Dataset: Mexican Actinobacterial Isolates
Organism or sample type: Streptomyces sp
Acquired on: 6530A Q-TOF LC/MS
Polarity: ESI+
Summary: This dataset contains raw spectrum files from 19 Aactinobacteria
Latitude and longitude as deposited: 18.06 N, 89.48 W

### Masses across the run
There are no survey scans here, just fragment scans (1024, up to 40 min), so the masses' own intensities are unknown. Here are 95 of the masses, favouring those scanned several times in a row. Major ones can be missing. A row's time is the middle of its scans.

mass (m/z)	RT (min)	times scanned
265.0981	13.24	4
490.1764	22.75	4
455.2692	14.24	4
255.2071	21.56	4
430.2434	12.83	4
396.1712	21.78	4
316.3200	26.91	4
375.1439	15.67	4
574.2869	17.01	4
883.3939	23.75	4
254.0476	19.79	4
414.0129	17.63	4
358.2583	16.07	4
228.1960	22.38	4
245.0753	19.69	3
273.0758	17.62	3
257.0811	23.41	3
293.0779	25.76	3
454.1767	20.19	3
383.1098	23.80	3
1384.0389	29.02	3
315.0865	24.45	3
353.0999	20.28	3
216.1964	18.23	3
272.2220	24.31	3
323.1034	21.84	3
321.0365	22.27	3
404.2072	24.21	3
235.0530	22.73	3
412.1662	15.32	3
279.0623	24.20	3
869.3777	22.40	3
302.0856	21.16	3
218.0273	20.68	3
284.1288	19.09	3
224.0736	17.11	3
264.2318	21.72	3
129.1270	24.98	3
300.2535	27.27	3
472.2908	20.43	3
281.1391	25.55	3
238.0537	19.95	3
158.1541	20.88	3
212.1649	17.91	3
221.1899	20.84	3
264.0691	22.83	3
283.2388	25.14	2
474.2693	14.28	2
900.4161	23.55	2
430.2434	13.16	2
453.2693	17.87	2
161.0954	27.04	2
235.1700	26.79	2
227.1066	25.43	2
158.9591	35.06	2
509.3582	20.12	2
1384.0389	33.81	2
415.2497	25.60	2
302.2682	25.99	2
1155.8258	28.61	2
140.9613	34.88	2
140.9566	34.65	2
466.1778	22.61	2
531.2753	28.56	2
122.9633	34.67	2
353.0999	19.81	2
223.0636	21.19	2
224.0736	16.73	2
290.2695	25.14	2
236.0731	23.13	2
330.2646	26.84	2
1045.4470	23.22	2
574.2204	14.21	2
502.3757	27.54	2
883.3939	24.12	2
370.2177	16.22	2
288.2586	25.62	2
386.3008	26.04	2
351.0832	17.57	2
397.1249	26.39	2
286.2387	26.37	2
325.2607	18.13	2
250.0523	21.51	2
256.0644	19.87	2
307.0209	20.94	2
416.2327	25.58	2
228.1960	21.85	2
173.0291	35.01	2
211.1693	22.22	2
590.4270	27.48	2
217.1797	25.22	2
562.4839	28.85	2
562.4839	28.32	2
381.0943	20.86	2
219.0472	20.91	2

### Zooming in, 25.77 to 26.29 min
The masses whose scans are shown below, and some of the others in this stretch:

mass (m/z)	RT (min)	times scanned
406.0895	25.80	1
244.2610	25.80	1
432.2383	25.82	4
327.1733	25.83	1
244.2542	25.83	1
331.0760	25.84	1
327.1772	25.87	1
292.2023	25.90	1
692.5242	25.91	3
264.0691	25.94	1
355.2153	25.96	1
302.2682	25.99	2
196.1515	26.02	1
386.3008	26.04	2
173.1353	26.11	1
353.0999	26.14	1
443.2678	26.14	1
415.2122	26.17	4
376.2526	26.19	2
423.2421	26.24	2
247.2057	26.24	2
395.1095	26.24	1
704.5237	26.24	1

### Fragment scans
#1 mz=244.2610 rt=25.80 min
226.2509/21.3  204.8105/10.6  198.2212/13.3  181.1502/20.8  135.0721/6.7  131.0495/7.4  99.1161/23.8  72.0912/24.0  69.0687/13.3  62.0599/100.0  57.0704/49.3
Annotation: Losses from the precursor: H2O to 226.2509. Formula candidates: C15H34NO+, score 0.67. If right, neutral C15H33NO, [M+H]+. Assuming C15H34NO+: fragments: 226.2509 C15H32N+, 99.1161 C7H15+, 62.0599 C2H8NO+, 57.0704 C4H9+. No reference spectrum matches.

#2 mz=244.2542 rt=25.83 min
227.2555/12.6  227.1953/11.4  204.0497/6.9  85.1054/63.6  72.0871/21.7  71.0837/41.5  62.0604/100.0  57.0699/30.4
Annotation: No formula scored well. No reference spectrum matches.

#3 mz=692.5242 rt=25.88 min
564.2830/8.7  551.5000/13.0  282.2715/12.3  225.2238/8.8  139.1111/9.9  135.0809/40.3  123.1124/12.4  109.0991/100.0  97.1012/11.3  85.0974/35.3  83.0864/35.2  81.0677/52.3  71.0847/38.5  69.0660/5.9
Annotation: The ion is C37H75NO8P+. Likely class: Glycerophospholipids.

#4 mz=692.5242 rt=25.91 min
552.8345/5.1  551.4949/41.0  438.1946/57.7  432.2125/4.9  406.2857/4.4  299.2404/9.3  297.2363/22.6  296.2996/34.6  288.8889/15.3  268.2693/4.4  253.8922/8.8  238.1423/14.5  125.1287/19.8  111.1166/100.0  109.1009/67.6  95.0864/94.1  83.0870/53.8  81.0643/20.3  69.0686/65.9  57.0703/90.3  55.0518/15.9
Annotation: Fragments are those of a phosphatidylethanolamine. Mass fits PE 32:0, C37H74NO8P, as [M+H]+. Only the total of carbons and double bonds is known.

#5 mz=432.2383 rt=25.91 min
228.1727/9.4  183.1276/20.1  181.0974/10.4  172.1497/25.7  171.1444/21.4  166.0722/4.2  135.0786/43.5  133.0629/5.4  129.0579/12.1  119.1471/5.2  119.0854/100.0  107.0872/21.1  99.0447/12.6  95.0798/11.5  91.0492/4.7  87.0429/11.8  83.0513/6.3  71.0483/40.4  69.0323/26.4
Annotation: Ion formula probably C24H34NO6+. Another ion of the same compound would help confirm this.

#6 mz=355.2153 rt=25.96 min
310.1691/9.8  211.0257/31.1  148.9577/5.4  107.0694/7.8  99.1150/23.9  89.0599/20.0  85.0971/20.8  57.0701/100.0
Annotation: [M+H]+ of C16H34O6S; a weak lead is 2-(2-dodecoxyethoxy)ethyl hydrogen sulfate, CCCCCCCCCCCCOCCOCCOS(=O)(=O)O or something close to it.

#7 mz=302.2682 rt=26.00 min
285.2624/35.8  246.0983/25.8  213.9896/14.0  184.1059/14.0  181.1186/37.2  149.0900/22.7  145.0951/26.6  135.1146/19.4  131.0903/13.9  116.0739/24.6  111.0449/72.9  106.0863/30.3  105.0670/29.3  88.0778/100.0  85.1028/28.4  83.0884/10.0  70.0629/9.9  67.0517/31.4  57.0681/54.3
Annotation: Ion formula probably C17H36NO3+. Some main peaks are unassigned, so the spectrum may be mixed.

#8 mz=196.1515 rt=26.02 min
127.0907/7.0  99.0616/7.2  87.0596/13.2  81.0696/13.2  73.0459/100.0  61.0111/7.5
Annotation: Reads as siloxane background ion.

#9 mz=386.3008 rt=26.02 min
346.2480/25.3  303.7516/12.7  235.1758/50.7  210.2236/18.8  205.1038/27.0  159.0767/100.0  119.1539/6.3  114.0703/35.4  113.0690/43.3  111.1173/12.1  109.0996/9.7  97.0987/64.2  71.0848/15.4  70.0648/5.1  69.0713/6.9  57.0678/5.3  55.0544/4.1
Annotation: Assigned product ions: 159.0767 C6H11N2O3+, 113.0690 C5H9N2O+. Likely formula C20H39N3O4 ([M+H]+, ion C20H40N3O4+). Likely class: Carboxylic acids and derivatives.

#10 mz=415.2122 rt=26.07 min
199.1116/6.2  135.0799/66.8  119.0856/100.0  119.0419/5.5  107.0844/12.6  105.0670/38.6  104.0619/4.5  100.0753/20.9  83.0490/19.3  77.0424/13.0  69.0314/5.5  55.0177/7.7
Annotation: Assigned ions: 199.1116 C14H15O+, 135.0799 C9H11O+, 119.0856 C9H11+, 107.0844 C8H11+, 83.0490 C5H7O+, 55.0177 C3H3O+. [M+H]+ of C24H30O6; best candidate, uncertain: Dimethyldibenzylidene sorbitol, Cc1ccc(C2OC3COC(c4ccc(C)c(C)c4)OC3C(C(O)CO)O2)cc1C.
Structure candidates for C24H30O6 [M+H]+, most likely first:
Dimethyldibenzylidene sorbitol, Cc1ccc(C2OC3COC(c4ccc(C)c(C)c4)OC3C(C(O)CO)O2)cc1C, p=0.56
CCc1ccc(C2OC3COC(c4ccc(CC)cc4)OC3C(C(O)CO)O2)cc1, p=0.08
Cc1ccc(C2OC3COC(c4ccc(C)cc4C)OC3C(C(O)CO)O2)c(C)c1, p=0.03
other, p=0.33

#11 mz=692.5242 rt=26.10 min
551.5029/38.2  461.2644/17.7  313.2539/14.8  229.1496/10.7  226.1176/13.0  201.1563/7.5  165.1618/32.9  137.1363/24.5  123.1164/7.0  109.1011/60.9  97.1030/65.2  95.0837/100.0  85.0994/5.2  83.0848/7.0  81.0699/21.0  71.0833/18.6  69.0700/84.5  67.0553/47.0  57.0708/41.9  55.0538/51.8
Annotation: phosphatidylethanolamine; PE 32:0; C37H74NO8P; [M+H]+.

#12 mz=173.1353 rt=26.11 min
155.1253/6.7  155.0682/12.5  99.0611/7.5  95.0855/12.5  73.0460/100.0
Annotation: Reads as siloxane background ion.

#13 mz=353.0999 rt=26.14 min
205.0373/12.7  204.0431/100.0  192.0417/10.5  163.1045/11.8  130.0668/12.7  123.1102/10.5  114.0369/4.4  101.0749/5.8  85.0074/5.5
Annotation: Ion formula probably C16H21N2O3S2+. A better scan would help confirm this. Some main peaks are unassigned, so the spectrum may be mixed.

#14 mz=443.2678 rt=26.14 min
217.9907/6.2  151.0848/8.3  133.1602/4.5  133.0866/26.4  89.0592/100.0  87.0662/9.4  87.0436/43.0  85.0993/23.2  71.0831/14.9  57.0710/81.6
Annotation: Low-mass fragments fit 89.0592 C4H9O2+, 87.0436 C4H7O2+, 85.0993 C6H13+, 57.0710 C4H9+. Possible markers: 89.0592 (polyethylene glycol unit). No formula scored well. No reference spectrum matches.

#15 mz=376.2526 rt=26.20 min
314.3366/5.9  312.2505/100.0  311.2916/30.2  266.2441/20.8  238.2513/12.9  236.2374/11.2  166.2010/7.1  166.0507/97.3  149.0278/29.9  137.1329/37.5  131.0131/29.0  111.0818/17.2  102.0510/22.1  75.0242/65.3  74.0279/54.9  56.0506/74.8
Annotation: Fragments: 312.2505 C18H34NO3+, 56.0506 C3H6N+. Likely formula C19H37NO4S ([M+H]+, ion C19H38NO4S+). Likely class: Carboxylic acids and derivatives.
Structure candidates for C19H37NO4S [M+H]+, most likely first:
4-methylsulfinyl-2-(tetradecanoylamino)butanoic acid, CCCCCCCCCCCCCC(=O)NC(CCS(C)=O)C(=O)O (in silico), p=0.12
other, p=0.88

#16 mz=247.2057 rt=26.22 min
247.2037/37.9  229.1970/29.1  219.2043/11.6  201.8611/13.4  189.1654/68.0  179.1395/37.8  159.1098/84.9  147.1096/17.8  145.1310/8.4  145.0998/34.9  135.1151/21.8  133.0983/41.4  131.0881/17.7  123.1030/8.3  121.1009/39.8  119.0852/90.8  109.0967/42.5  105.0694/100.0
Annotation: The ion is C17H27O+.

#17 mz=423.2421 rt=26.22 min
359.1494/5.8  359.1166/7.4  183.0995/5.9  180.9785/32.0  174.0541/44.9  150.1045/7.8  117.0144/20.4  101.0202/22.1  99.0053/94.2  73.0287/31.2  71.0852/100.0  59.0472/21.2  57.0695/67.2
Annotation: Fragments: 71.0852 C5H11+, 57.0695 C4H9+. [M+H]+ of C20H38O7S; a weak lead is Docusate, CCCCC(CC)COC(=O)CC(C(=O)OCC(CC)CCCC)S(=O)(=O)O or something close to it. Likely class: Fatty Acyls.
Structure candidates for C20H38O7S [M+H]+, most likely first:
Docusate, CCCCC(CC)COC(=O)CC(C(=O)OCC(CC)CCCC)S(=O)(=O)O, p=0.45
1,4-dioctoxy-1,4-dioxobutane-2-sulfonic acid, CCCCCCCCOC(=O)CC(C(=O)OCCCCCCCC)S(=O)(=O)O, p=0.09
3,4-bis(2-ethylhexoxy)-1,4-dioxobutane-1-sulfonic acid, CCCCC(CC)COC(=O)C(CC(=O)S(=O)(=O)O)OCC(CC)CCCC, p=0.06
1,4-di(octan-3-yloxy)-1,4-dioxobutane-2-sulfonic acid, CCCCCC(CC)OC(=O)CC(C(=O)OC(CC)CCCCC)S(=O)(=O)O, p=0.04
1,4-bis(6-methylheptoxy)-1,4-dioxobutane-2-sulfonic acid, CC(C)CCCCCOC(=O)CC(C(=O)OCCCCCC(C)C)S(=O)(=O)O, p=0.03
other, p=0.33

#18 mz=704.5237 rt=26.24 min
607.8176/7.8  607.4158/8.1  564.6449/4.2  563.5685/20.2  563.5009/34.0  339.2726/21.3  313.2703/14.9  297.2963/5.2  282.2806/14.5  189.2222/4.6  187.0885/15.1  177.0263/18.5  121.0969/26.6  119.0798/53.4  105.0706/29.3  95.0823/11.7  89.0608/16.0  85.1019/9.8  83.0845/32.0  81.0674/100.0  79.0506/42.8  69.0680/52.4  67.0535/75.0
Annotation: Level 3: PE 33:1 | C38H74NO8P | [M+H]+.

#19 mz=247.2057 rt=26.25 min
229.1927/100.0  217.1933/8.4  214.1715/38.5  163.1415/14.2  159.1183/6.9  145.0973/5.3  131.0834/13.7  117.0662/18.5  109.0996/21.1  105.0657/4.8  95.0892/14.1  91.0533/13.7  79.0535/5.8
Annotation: Ion formula probably C17H27O+.

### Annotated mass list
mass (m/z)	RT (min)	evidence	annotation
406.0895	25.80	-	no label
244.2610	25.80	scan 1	no label
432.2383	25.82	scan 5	tentatively C24H34NO6+
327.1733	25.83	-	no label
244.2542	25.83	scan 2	no label
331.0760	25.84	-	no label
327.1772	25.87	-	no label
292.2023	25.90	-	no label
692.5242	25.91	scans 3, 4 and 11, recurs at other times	PE 32:0, C37H74NO8P [M+H]+ (perhaps background, or a peak's tail)
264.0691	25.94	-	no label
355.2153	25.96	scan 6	tentatively 2-(2-dodecoxyethoxy)ethyl hydrogen sulfate or an isomer, C16H34O6S [M+H]+, usually a lab contaminant
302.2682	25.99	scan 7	tentatively C17H36NO3+ (the spectrum may be mixed)
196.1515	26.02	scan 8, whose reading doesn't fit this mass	no label
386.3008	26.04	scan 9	probably C20H39N3O4 [M+H]+
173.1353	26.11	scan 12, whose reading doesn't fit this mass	no label
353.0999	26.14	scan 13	tentatively C16H21N2O3S2+ (the spectrum may be mixed)
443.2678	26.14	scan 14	no label
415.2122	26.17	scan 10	tentatively Dimethyldibenzylidene sorbitol, C24H30O6 [M+H]+
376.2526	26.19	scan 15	probably C19H37NO4S [M+H]+
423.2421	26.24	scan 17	tentatively Docusate or an isomer, C20H38O7S [M+H]+, usually a lab contaminant
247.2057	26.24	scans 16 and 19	C17H27O+
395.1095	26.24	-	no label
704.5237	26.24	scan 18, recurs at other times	PE 33:1, C38H74NO8P [M+H]+ (perhaps background, or a peak's tail)